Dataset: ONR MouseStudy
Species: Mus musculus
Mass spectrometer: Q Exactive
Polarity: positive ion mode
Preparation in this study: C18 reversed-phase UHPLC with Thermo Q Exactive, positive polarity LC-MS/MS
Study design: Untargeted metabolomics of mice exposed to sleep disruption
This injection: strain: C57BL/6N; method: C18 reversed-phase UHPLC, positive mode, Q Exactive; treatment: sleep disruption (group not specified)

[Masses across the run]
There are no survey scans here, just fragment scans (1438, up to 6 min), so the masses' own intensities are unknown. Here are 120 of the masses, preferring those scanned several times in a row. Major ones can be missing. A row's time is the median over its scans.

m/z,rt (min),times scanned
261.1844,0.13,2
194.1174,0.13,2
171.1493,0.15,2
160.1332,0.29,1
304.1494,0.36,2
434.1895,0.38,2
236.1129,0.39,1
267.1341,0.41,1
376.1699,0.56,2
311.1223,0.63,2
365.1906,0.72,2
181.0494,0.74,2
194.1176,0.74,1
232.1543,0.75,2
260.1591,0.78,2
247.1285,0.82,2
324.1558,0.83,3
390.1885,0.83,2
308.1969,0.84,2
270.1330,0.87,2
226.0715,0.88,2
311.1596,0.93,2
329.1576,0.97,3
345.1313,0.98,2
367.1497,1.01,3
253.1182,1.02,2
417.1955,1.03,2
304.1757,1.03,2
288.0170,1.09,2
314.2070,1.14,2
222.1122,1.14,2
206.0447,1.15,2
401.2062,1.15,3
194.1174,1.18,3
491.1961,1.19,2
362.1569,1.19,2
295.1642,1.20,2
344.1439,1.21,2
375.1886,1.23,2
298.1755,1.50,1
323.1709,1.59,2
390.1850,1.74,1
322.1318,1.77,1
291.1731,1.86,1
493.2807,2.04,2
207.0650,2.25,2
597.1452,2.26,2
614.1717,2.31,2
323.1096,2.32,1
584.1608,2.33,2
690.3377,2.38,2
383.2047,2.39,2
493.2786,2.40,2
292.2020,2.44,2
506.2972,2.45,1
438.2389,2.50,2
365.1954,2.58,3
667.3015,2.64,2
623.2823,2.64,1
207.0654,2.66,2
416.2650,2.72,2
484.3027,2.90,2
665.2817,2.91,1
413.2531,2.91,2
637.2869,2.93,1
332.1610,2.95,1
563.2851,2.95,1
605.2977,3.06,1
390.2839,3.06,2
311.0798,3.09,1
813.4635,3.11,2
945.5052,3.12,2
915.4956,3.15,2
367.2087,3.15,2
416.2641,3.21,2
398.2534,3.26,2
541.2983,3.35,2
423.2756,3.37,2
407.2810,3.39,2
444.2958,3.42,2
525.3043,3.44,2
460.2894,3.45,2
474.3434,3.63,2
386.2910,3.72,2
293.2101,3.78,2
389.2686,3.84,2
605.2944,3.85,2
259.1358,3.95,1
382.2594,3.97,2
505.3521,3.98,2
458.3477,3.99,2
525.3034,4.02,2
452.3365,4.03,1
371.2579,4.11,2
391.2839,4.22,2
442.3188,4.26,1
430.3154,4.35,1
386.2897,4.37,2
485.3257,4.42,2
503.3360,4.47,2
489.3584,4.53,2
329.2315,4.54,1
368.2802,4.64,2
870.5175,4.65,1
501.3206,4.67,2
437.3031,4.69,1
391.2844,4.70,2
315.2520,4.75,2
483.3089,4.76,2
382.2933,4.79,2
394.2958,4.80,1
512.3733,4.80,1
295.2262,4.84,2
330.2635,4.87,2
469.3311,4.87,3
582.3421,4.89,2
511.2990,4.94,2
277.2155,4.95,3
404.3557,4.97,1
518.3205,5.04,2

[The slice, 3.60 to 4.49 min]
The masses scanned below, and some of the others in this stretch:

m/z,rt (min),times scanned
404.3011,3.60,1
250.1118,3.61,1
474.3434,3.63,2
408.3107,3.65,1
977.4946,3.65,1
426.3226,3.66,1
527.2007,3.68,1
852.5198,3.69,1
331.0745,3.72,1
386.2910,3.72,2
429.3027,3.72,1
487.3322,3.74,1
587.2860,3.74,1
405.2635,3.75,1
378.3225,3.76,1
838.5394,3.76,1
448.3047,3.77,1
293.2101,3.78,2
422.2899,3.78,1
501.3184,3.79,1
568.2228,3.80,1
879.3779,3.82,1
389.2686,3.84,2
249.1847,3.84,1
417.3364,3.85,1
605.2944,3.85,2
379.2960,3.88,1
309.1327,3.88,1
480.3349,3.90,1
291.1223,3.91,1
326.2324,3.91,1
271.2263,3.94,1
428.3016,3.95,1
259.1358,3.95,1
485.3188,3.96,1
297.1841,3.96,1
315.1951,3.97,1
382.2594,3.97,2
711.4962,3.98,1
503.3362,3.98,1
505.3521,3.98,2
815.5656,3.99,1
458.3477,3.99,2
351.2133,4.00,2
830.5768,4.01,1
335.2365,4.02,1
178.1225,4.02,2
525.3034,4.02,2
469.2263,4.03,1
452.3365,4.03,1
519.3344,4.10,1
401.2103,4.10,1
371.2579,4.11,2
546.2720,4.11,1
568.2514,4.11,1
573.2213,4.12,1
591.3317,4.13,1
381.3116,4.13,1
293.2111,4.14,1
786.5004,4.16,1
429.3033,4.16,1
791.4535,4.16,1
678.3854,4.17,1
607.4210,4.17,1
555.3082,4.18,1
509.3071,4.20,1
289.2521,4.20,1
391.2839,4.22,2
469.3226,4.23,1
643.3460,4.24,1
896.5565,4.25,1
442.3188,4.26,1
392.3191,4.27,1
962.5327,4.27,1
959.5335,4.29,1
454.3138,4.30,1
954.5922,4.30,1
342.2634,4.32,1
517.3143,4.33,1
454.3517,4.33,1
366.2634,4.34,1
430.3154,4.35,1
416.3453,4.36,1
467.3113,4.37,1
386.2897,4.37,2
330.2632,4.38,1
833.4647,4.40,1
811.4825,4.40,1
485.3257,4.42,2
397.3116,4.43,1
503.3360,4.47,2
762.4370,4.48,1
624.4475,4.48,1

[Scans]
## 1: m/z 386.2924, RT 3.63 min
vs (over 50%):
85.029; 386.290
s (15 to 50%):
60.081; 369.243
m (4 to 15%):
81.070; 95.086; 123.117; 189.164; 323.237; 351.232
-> Probably CAR 14:1;O, C21H39NO5, as [M+H]+.
Annotated peaks: 60.081 C3H10N+; 81.070 C6H9+; 85.029 C4H5O2+; 95.086 C7H11+; 123.117 C9H15+; 189.164 C14H21+; 386.290 C21H40NO5+ (precursor)

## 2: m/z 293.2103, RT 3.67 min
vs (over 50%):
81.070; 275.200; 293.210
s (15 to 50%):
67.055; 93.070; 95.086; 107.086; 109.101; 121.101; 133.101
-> Ion formula C18H29O3+; adduct and structure open. Likely class: Fatty Acyls.
Annotated peaks: 67.055 C5H7+; 81.070 C6H9+; 93.070 C7H9+; 95.086 C7H11+; 107.086 C8H11+; 109.101 C8H13+; 133.101 C10H13+; 275.200 C18H27O2+ (loss of H2O); 293.210 C18H29O3+ (precursor)

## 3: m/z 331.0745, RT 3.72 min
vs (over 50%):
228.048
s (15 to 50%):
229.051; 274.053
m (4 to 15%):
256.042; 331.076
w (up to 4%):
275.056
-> Ion formula probably C16H15N2O4S+. Likely class: Carboxylic acids and derivatives.
Annotated peaks: 228.048 C13H10NOS+; 256.042 C14H10NO2S+ (loss of C2H5NO2); 274.053 C14H12NO3S+ (loss of C2H3NO); 331.076 C16H15N2O4S+ (precursor)
Candidates for C16H14N2O4S [M+H]+, with the chance of each: CC(C(=O)NCC(=O)O)c1ccc2oc(-c3cccs3)nc2c1 (in silico) 12%; other 88%

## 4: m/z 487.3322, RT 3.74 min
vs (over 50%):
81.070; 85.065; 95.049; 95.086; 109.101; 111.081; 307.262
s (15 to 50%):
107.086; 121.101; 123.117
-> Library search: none. Tentative formulas, best first: C32H43N2O2+, score 0.17; C30H48O3P+, score 0.11. Fragments with one fitting formula: 123.117 C9H15+, 109.101 C8H13+, 107.086 C8H11+, 95.086 C7H11+, 81.070 C6H9+.

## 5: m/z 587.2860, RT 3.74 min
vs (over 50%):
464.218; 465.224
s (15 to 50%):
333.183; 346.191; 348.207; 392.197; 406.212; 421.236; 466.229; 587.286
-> C33H39N4O6+; most likely C33H38N4O6 as [M+H]+. No structure assigned. Likely class: Tetrapyrroles and derivatives.
Annotated peaks: 346.191 C22H24N3O+; 348.207 C22H26N3O+; 392.197 C23H26N3O3+; 406.212 C24H28N3O3+; 464.218 C26H30N3O5+; 465.224 C28H33O6+; 587.286 C33H39N4O6+ (precursor)
Candidates for C33H38N4O6 [M+H]+, with the chance of each: C=CC1=C(C)C(Cc2[nH]c(C=c3[nH]c(=CC4=NC(=O)C(C)C4=CC)c(C)c3CCC(=O)O)c(CCC(=O)O)c2C)NC1=O 22%; other 78%

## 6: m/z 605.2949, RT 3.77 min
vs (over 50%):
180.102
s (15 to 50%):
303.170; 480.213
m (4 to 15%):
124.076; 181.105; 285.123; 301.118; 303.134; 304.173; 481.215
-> C33H41N4O7+; most likely C33H40N4O7 as [M+H]+. No structure assigned. Likely class: Tetrapyrroles and derivatives.
Annotated peaks: 124.076 C7H10NO+; 180.102 C10H14NO2+; 285.123 C16H17N2O3+; 301.118 C16H17N2O4+; 303.134 C16H19N2O4+; 303.170 C17H23N2O3+; 480.213 C26H30N3O6+

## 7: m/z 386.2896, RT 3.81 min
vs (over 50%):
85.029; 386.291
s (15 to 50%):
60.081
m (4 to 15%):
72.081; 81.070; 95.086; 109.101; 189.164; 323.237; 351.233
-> acylcarnitine; CAR 14:1;O; C21H39NO5; [M+H]+.
Annotated peaks: 60.081 C3H10N+; 72.081 C4H10N+; 81.070 C6H9+; 85.029 C4H5O2+; 95.086 C7H11+; 109.101 C8H13+; 189.164 C14H21+; 386.291 C21H40NO5+ (precursor)

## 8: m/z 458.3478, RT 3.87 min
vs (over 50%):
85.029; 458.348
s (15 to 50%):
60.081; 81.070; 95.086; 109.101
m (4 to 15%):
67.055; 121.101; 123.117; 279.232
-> Lipid: CAR 18:1;O2 (C25H47NO6, [M+H]+).
Annotated peaks: 60.081 C3H10N+; 67.055 C5H7+; 81.070 C6H9+; 85.029 C4H5O2+; 95.086 C7H11+; 109.101 C8H13+; 123.117 C9H15+; 279.232 C18H31O2+; 458.348 C25H48NO6+ (precursor)

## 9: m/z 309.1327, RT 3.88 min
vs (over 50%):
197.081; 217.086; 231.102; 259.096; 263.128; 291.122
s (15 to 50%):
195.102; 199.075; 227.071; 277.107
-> Best formula C16H20O6 as [M+H]+; not identified further.
Annotated peaks: 195.102 C11H15O3+; 197.081 C10H13O4+; 199.075 C13H11O2+; 217.086 C13H13O3+ (loss of C3H8O3); 227.071 C14H11O3+; 231.102 C14H15O3+ (loss of C2H6O3); 259.096 C15H15O4+; 263.128 C15H19O4+ (loss of CH2O2); 277.107 C15H17O5+ (loss of CH4O); 291.122 C16H19O5+ (loss of H2O)

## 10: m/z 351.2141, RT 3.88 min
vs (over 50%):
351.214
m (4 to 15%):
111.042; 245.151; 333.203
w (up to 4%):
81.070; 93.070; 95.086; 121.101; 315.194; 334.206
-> C18H32NaO5+; most likely C18H32O5 as [M+Na]+. No structure assigned.
Annotated peaks: 81.070 C6H9+; 93.070 C7H9+; 95.086 C7H11+; 111.042 C4H8NaO2+; 245.151 C14H22NaO2+; 333.203 C18H30NaO4+ (loss of H2O); 351.214 C18H32NaO5+ (precursor)

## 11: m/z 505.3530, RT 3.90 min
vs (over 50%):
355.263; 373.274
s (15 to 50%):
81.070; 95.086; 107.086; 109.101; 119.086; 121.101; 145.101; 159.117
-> Ion formula C30H49O6+; adduct and structure open.
Annotated peaks: 81.070 C6H9+; 95.086 C7H11+; 107.086 C8H11+; 109.101 C8H13+; 119.086 C9H11+; 145.101 C11H13+; 159.117 C12H15+; 355.263 C24H35O2+; 373.274 C24H37O3+

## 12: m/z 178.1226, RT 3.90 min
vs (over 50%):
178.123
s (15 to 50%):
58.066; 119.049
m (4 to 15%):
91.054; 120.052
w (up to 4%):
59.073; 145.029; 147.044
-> Ion formula C11H16NO+; adduct and structure open. Likely class: Benzene and substituted derivatives.
Annotated peaks: 58.066 C3H8N+; 91.054 C7H7+ (loss of C4H9NO); 119.049 C8H7O+ (loss of C3H9N); 178.123 C11H16NO+ (precursor)
Candidates for C11H16NO [M]+, with the chance of each: (3-formylphenyl)methyl-trimethylazanium, C[N+](C)(C)Cc1cccc(C=O)c1 34%; (2-formylphenyl)methyl-trimethylazanium, C[N+](C)(C)Cc1ccccc1C=O 27%; trimethyl(phenacyl)azanium, C[N+](C)(C)CC(=O)c1ccccc1 16%; (4-formylphenyl)methyl-trimethylazanium, C[N+](C)(C)Cc1ccc(C=O)cc1 4%; other 19%

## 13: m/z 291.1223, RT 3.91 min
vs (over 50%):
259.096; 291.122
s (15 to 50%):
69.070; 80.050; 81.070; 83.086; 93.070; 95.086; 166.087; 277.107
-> Ion formula C16H19O5+; adduct and structure open.
Annotated peaks: 69.070 C5H9+; 81.070 C6H9+; 83.086 C6H11+; 93.070 C7H9+; 95.086 C7H11+; 259.096 C15H15O4+ (loss of CH4O); 277.107 C15H17O5+ (loss of CH2); 291.122 C16H19O5+ (precursor)
Candidates for C16H18O5 [M+H]+, with the chance of each: COC1OC(=O)C=C2C1=CC1OC(=O)C3(C)CCCC2C13 9%; COC12CC3CCC=C4C(=O)OC(C1=C(C)C(=O)O2)C43C 3%; other 88%

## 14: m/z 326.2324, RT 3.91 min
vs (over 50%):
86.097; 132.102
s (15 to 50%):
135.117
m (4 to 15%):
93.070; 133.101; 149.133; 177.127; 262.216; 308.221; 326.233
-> C18H32NO4+; most likely C18H31NO4 as [M+H]+. No structure assigned. Likely class: Carboxylic acids and derivatives.
Annotated peaks: 86.097 C5H12N+; 93.070 C7H9+; 132.102 C6H14NO2+; 133.101 C10H13+; 135.117 C10H15+; 149.133 C11H17+; 177.127 C12H17O+; 262.216 C17H28NO+ (loss of CH2O2 + H2O); 308.221 C18H30NO3+ (loss of H2O); 326.233 C18H32NO4+ (precursor)
Candidates for C18H31NO4 [M+H]+, with the chance of each: N-<9,10-dihydrojasmonoyl>-(S)-isoleucine, CCCCCC1C(=O)CCC1CC(=O)NC(C(=O)O)C(C)CC 21%; other 79%

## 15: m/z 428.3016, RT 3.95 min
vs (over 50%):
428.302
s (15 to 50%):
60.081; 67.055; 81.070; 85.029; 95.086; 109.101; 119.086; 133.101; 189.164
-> acylcarnitine; CAR 16:2;O2; C23H41NO6; [M+H]+. The places of the oxygens and of any double bond are not determined.
Annotated peaks: 60.081 C3H10N+; 67.055 C5H7+; 81.070 C6H9+; 85.029 C4H5O2+; 95.086 C7H11+; 109.101 C8H13+; 119.086 C9H11+; 133.101 C10H13+; 189.164 C14H21+; 428.302 C23H42NO6+ (precursor)

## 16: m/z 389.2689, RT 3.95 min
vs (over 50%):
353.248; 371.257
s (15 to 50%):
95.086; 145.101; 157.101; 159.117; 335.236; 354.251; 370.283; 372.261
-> Ion formula C24H37O4+; adduct and structure open. Likely class: Steroids and steroid derivatives.
Annotated peaks: 95.086 C7H11+; 145.101 C11H13+; 157.101 C12H13+; 159.117 C12H15+; 335.236 C24H31O+ (loss of 3 H2O); 353.248 C24H33O2+ (loss of 2 H2O); 371.257 C24H35O3+ (loss of H2O)

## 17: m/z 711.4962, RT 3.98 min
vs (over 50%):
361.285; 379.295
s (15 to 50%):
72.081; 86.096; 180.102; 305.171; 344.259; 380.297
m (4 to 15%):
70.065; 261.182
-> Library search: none. No confident formula. Fragments with one fitting formula: 86.096 C5H12N+, 72.081 C4H10N+, 70.065 C4H8N+.

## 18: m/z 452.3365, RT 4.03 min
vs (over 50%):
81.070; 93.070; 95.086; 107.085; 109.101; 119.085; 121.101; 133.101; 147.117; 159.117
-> Level 3: CAR 19:3;O | C26H45NO5 | [M+H]+. Only the carbons, unsaturation and extra oxygens of the chain are known.
Annotated peaks: 81.070 C6H9+; 93.070 C7H9+; 95.086 C7H11+; 107.085 C8H11+; 109.101 C8H13+; 119.085 C9H11+; 133.101 C10H13+; 147.117 C11H15+; 159.117 C12H15+

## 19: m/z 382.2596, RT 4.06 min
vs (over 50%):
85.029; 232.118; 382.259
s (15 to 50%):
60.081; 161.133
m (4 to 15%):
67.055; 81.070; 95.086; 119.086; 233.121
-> acylcarnitine; CAR 14:3;O; C21H35NO5; [M+H]+. Only the carbons, unsaturation and extra oxygens of the chain are known.
Annotated peaks: 60.081 C3H10N+; 67.055 C5H7+; 81.070 C6H9+; 85.029 C4H5O2+; 95.086 C7H11+; 119.086 C9H11+; 161.133 C12H17+; 232.118 C10H18NO5+; 382.259 C21H36NO5+ (precursor)

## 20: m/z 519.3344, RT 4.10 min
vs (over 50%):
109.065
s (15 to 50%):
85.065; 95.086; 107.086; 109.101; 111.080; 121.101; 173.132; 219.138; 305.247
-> C30H47O7+; most likely C30H46O7 as [M+H]+. No structure assigned.
Annotated peaks: 85.065 C5H9O+; 95.086 C7H11+; 107.086 C8H11+; 109.065 C7H9O+; 109.101 C8H13+; 111.080 C7H11O+; 173.132 C13H17+; 219.138 C14H19O2+; 305.247 C20H33O2+

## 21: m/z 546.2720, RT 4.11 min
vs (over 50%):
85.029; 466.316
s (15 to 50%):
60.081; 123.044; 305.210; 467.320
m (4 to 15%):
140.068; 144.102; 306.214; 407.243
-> C26H44NO9S+; most likely C26H43NO9S as [M+H]+. No structure assigned.
Annotated peaks: 60.081 C3H10N+; 85.029 C4H5O2+; 123.044 C7H7O2+; 144.102 C7H14NO2+; 305.210 C19H29O3+; 407.243 C23H35O6+; 466.316 C26H44NO6+ (loss of SO3)
Candidates for C26H43NO9S [M+H]+, with the chance of each: C[N+](C)(C)CC(CC(=O)[O-])OC(=O)CCCCCCCCCCCCc1cc(O)cc(OS(=O)(=O)O)c1 (in silico) 22%; other 78%

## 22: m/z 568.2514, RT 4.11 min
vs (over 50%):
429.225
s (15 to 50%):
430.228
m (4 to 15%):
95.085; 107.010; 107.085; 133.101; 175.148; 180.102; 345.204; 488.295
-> Appears at about the same time as scan 21, and together they fit one molecule, C26H43NO9S, as [M+H]+ there and [M+Na]+ here. The ion is then C26H43NNaO9S+.
Annotated peaks: 95.085 C7H11+; 107.010 C4H4NaO2+; 107.085 C8H11+; 133.101 C10H13+; 175.148 C13H19+; 180.102 C10H14NO2+; 488.295 C26H43NNaO6+ (loss of SO3)

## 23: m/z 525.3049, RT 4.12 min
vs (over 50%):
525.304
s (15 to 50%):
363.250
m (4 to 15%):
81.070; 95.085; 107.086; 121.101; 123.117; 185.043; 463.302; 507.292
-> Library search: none. No confident formula. Losses from the precursor: C6H10O5 to 363.250. Fragments with one fitting formula: 123.117 C9H15+, 107.086 C8H11+, 95.085 C7H11+, 81.070 C6H9+.

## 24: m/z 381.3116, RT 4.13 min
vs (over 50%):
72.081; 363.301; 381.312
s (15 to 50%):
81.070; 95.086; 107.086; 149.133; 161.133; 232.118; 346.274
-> C22H41N2O3+; most likely C22H40N2O3 as [M+H]+. No structure assigned.
Annotated peaks: 72.081 C4H10N+; 81.070 C6H9+; 95.086 C7H11+; 107.086 C8H11+; 149.133 C11H17+; 161.133 C12H17+; 346.274 C22H36NO2+ (loss of H2O + NH3); 363.301 C22H39N2O2+ (loss of H2O); 381.312 C22H41N2O3+ (precursor)
Candidates for C22H40N2O3 [M+H]+, with the chance of each: CCCCCC(O)C=CC1CCC(=O)C1CCCCC(=O)NCCCCN (in silico) 10%; other 90%

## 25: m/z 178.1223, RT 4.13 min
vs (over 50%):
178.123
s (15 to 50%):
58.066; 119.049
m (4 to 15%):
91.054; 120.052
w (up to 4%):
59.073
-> Ion formula C11H16NO+; adduct and structure open. Likely class: Benzene and substituted derivatives.
Annotated peaks: 58.066 C3H8N+; 91.054 C7H7+ (loss of C4H9NO); 119.049 C8H7O+ (loss of C3H9N); 178.123 C11H16NO+ (precursor)
Candidates for C11H16NO [M]+, with the chance of each: (3-formylphenyl)methyl-trimethylazanium, C[N+](C)(C)Cc1cccc(C=O)c1 34%; (2-formylphenyl)methyl-trimethylazanium, C[N+](C)(C)Cc1ccccc1C=O 27%; trimethyl(phenacyl)azanium, C[N+](C)(C)CC(=O)c1ccccc1 16%; (4-formylphenyl)methyl-trimethylazanium, C[N+](C)(C)Cc1ccc(C=O)cc1 4%; other 19%

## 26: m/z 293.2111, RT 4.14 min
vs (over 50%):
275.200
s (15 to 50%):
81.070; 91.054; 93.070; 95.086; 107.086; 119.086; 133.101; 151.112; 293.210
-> Ion formula C18H29O3+; adduct and structure open. Likely class: Fatty Acyls.
Annotated peaks: 81.070 C6H9+; 91.054 C7H7+; 93.070 C7H9+; 95.086 C7H11+; 107.086 C8H11+; 119.086 C9H11+; 133.101 C10H13+; 151.112 C10H15O+; 275.200 C18H27O2+ (loss of H2O); 293.210 C18H29O3+ (precursor)

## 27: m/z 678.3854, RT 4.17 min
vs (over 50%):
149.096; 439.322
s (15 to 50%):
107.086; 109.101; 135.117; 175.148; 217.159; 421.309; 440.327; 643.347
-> C36H56NO11+; most likely C36H52O11 as [M+NH4]+. No structure assigned.
Annotated peaks: 107.086 C8H11+; 109.101 C8H13+; 135.117 C10H15+; 149.096 C10H13O+; 175.148 C13H19+; 217.159 C15H21O+; 421.309 C29H41O2+; 439.322 C29H43O3+; 643.347 C36H51O10+ (loss of H2O + NH3)

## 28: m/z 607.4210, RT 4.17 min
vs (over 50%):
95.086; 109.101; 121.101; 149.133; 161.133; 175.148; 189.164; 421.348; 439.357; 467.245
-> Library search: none. No confident formula. Fragments with one fitting formula: 161.133 C12H17+, 149.133 C11H17+, 109.101 C8H13+, 95.086 C7H11+.

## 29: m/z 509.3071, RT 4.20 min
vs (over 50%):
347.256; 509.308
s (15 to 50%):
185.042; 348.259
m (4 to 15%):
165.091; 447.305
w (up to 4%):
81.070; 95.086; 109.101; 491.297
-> C26H46NaO8+; most likely C26H46O8 as [M+Na]+. No structure assigned.
Annotated peaks: 165.091 C10H13O2+; 185.042 C6H10NaO5+; 347.256 C20H36NaO3+; 447.305 C25H44NaO5+ (loss of CH2O3); 509.308 C26H46NaO8+ (precursor)

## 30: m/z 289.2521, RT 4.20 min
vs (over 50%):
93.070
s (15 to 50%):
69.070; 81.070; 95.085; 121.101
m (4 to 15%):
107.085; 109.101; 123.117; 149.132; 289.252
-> Ion formula C20H33O+; adduct and structure open. Likely class: Prenol lipids.
Annotated peaks: 69.070 C5H9+; 81.070 C6H9+; 93.070 C7H9+; 95.085 C7H11+; 107.085 C8H11+; 109.101 C8H13+; 123.117 C9H15+; 149.132 C11H17+; 289.252 C20H33O+ (precursor)

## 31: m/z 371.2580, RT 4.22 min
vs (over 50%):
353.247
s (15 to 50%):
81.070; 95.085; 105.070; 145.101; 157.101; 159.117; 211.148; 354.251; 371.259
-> Ion formula C24H35O3+; adduct and structure open. Likely class: Steroids and steroid derivatives.
Annotated peaks: 81.070 C6H9+; 95.085 C7H11+; 105.070 C8H9+; 145.101 C11H13+; 157.101 C12H13+; 159.117 C12H15+; 211.148 C16H19+; 353.247 C24H33O2+ (loss of H2O); 371.259 C24H35O3+ (precursor)

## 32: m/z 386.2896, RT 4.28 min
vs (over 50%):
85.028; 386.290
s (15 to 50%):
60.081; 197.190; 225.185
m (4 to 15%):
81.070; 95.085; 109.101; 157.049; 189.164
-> [M+H]+ of CAR 14:1;O, C21H39NO5 (rule-based lipid annotation). The places of the oxygens and of any double bond are not determined.
Annotated peaks: 60.081 C3H10N+; 81.070 C6H9+; 85.028 C4H5O2+; 95.085 C7H11+; 109.101 C8H13+; 157.049 C7H9O4+; 189.164 C14H21+; 197.190 C13H25O+; 225.185 C14H25O2+; 386.290 C21H40NO5+ (precursor)

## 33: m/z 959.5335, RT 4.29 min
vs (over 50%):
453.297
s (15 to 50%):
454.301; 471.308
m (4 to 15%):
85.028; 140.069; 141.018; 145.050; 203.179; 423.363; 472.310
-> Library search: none. No confident formula. Fragments with one fitting formula: 85.028 C4H5O2+.

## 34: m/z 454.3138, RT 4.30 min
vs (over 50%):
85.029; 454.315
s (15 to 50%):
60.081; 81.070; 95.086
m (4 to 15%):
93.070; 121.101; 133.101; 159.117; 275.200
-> acylcarnitine; CAR 18:3;O2; C25H43NO6; [M+H]+.
Annotated peaks: 60.081 C3H10N+; 81.070 C6H9+; 85.029 C4H5O2+; 93.070 C7H9+; 95.086 C7H11+; 133.101 C10H13+; 159.117 C12H15+; 275.200 C18H27O2+; 454.315 C25H44NO6+ (precursor)

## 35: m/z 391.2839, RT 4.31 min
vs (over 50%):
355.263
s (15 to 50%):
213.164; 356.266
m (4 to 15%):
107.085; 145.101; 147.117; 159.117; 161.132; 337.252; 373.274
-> Level 2: cholic acid | C24H40O5 | [M+H-H2O]+ | CC(CCC(=O)O)C1CCC2C3C(O)CC4CC(O)CCC4(C)C3CC(O)C12C Ambiguous: CC(CCC(=O)O)C1CCC2(O)C3C(O)CC4CC(O)CCC4(C)C3CCC12C fits too. Belongs to Steroids and steroid derivatives.
Annotated peaks: 107.085 C8H11+; 145.101 C11H13+; 147.117 C11H15+; 159.117 C12H15+; 161.132 C12H17+; 213.164 C16H21+; 337.252 C24H33O+ (loss of 3 H2O); 355.263 C24H35O2+ (loss of 2 H2O)

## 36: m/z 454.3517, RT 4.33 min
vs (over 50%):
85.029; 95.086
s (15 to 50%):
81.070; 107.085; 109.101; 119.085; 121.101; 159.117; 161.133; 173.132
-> acylcarnitine; CAR 19:2;O; C26H47NO5; [M+H]+.
Annotated peaks: 81.070 C6H9+; 85.029 C4H5O2+; 95.086 C7H11+; 107.085 C8H11+; 109.101 C8H13+; 119.085 C9H11+; 159.117 C12H15+; 161.133 C12H17+; 173.132 C13H17+

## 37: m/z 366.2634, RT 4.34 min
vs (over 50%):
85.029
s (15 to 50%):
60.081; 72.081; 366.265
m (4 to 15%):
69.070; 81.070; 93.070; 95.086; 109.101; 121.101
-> [M+H]+ of CAR 14:3, C21H35NO4 (rule-based lipid annotation).
Annotated peaks: 60.081 C3H10N+; 69.070 C5H9+; 72.081 C4H10N+; 81.070 C6H9+; 85.029 C4H5O2+; 93.070 C7H9+; 95.086 C7H11+; 109.101 C8H13+; 366.265 C21H36NO4+ (precursor)

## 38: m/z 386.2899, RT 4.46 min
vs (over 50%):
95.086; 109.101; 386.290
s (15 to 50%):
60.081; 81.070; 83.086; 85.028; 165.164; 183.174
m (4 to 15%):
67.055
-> C21H40NO5+; most likely C21H39NO5 as [M+H]+. No structure assigned.
Annotated peaks: 60.081 C3H10N+; 67.055 C5H7+; 81.070 C6H9+; 83.086 C6H11+; 85.028 C4H5O2+; 95.086 C7H11+; 109.101 C8H13+; 165.164 C12H21+; 183.174 C12H23O+; 386.290 C21H40NO5+ (precursor)

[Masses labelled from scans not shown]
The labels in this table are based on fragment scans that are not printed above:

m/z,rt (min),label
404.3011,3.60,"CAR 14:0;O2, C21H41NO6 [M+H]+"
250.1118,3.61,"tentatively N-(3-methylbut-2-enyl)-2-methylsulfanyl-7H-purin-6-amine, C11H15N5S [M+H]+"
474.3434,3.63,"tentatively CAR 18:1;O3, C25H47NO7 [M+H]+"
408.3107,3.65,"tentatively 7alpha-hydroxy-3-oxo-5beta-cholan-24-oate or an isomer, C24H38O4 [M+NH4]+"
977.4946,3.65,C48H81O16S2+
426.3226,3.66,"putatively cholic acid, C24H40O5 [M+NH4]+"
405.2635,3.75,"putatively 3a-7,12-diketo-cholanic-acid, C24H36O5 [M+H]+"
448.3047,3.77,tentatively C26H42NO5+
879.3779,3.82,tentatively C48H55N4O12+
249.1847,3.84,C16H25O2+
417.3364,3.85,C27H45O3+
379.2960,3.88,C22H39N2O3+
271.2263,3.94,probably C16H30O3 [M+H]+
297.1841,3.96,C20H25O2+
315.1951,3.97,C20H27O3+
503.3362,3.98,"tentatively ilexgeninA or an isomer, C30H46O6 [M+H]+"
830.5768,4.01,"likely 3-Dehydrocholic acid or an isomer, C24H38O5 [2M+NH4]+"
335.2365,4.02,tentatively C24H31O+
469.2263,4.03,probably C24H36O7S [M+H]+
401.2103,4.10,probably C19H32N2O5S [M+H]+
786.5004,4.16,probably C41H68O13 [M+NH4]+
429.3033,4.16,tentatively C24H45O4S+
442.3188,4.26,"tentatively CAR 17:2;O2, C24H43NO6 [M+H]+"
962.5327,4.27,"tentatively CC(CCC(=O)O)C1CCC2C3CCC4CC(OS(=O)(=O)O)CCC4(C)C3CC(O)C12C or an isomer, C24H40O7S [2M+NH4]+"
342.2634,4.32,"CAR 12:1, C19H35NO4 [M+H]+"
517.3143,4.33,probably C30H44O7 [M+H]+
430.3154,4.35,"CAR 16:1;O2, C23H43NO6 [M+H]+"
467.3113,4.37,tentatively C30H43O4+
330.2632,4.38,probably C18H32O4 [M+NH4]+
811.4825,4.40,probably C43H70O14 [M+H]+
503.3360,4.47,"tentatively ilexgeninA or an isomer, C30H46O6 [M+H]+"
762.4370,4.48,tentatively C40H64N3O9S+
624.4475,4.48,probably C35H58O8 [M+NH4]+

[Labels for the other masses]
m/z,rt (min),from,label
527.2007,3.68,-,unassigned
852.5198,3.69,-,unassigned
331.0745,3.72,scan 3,tentatively C16H15N2O4S+
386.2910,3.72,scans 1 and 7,"likely CAR 14:1;O, C21H39NO5 [M+H]+"
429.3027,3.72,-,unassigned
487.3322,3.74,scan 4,unassigned
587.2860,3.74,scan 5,probably C33H38N4O6 [M+H]+
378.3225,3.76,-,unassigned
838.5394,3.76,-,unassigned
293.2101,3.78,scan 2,C18H29O3+
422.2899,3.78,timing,"probably [M+NH4]+ of the molecule that gives 405.2635 (putatively 3a-7,12-diketo-cholanic-acid)"
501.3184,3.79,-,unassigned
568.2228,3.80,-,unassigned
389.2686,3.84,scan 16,C24H37O4+
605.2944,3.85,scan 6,probably C33H40N4O7 [M+H]+
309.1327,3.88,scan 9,probably C16H20O6 [M+H]+
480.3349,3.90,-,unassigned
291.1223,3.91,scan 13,C16H19O5+
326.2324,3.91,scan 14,probably C18H31NO4 [M+H]+
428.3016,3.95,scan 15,"CAR 16:2;O2, C23H41NO6 [M+H]+"
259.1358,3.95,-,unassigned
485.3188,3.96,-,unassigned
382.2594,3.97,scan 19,"CAR 14:3;O, C21H35NO5 [M+H]+"
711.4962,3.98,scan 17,unassigned
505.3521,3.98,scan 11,C30H49O6+
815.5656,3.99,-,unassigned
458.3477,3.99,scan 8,"CAR 18:1;O2, C25H47NO6 [M+H]+"
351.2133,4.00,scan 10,probably C18H32O5 [M+Na]+
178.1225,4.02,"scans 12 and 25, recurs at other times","C11H16NO+ (perhaps background, or a peak's tail)"
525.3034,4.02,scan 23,unassigned
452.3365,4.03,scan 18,"CAR 19:3;O, C26H45NO5 [M+H]+"
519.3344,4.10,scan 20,probably C30H46O7 [M+H]+
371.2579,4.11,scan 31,C24H35O3+
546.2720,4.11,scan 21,probably C26H43NO9S [M+H]+
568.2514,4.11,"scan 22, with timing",probably [M+Na]+ of the molecule that gives 546.2720 (C26H43NO9S)
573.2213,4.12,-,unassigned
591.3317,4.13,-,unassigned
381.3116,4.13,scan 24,probably C22H40N2O3 [M+H]+
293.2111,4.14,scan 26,C18H29O3+
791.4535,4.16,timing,probably [M+Na]+ of the molecule that gives 786.5004 (C41H68O13)
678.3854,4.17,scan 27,probably C36H52O11 [M+NH4]+
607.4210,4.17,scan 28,unassigned
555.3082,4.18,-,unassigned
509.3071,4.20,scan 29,probably C26H46O8 [M+Na]+
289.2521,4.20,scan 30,C20H33O+
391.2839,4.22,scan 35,"putatively cholic acid or an isomer, C24H40O5 [M+H-H2O]+"
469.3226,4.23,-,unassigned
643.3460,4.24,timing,probably [M+H-H2O]+ of the molecule that gives 678.3854 (C36H52O11)
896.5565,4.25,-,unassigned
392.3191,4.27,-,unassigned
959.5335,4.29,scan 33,unassigned
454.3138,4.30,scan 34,"CAR 18:3;O2, C25H43NO6 [M+H]+"
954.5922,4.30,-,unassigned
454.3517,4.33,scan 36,"CAR 19:2;O, C26H47NO5 [M+H]+"
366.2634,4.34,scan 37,"CAR 14:3, C21H35NO4 [M+H]+"
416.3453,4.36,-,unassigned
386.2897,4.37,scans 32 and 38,"CAR 14:1;O, C21H39NO5 [M+H]+"
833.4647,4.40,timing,probably [M+Na]+ of the molecule that gives 811.4825 (C43H70O14)
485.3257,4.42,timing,probably [M+H-H2O]+ of the molecule that gives 503.3360 (tentatively ilexgeninA or an isomer)
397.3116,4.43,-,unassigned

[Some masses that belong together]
- At 3.75 min, 2 masses probably come from one molecule, putatively 3a-7,12-diketo-cholanic-acid (C24H36O5): 405.2635 [M+H]+ and 422.2899 [M+NH4]+.
- At 4.11 min, 2 masses probably come from one molecule, C26H43NO9S: 546.2720 [M+H]+ and 568.2514 [M+Na]+.
- At 4.16 min, 2 masses probably come from one molecule, C41H68O13: 786.5004 [M+NH4]+ and 791.4535 [M+Na]+.
- At 4.17 min, 2 masses probably come from one molecule, C36H52O11: 678.3854 [M+NH4]+ and 643.3460 [M+H-H2O]+.
- At 4.40 min, 2 masses probably come from one molecule, C43H70O14: 811.4825 [M+H]+ and 833.4647 [M+Na]+.
- At 4.47 min, 2 masses probably come from one molecule, tentatively ilexgeninA or an isomer (C30H46O6): 503.3360 [M+H]+ and 485.3257 [M+H-H2O]+.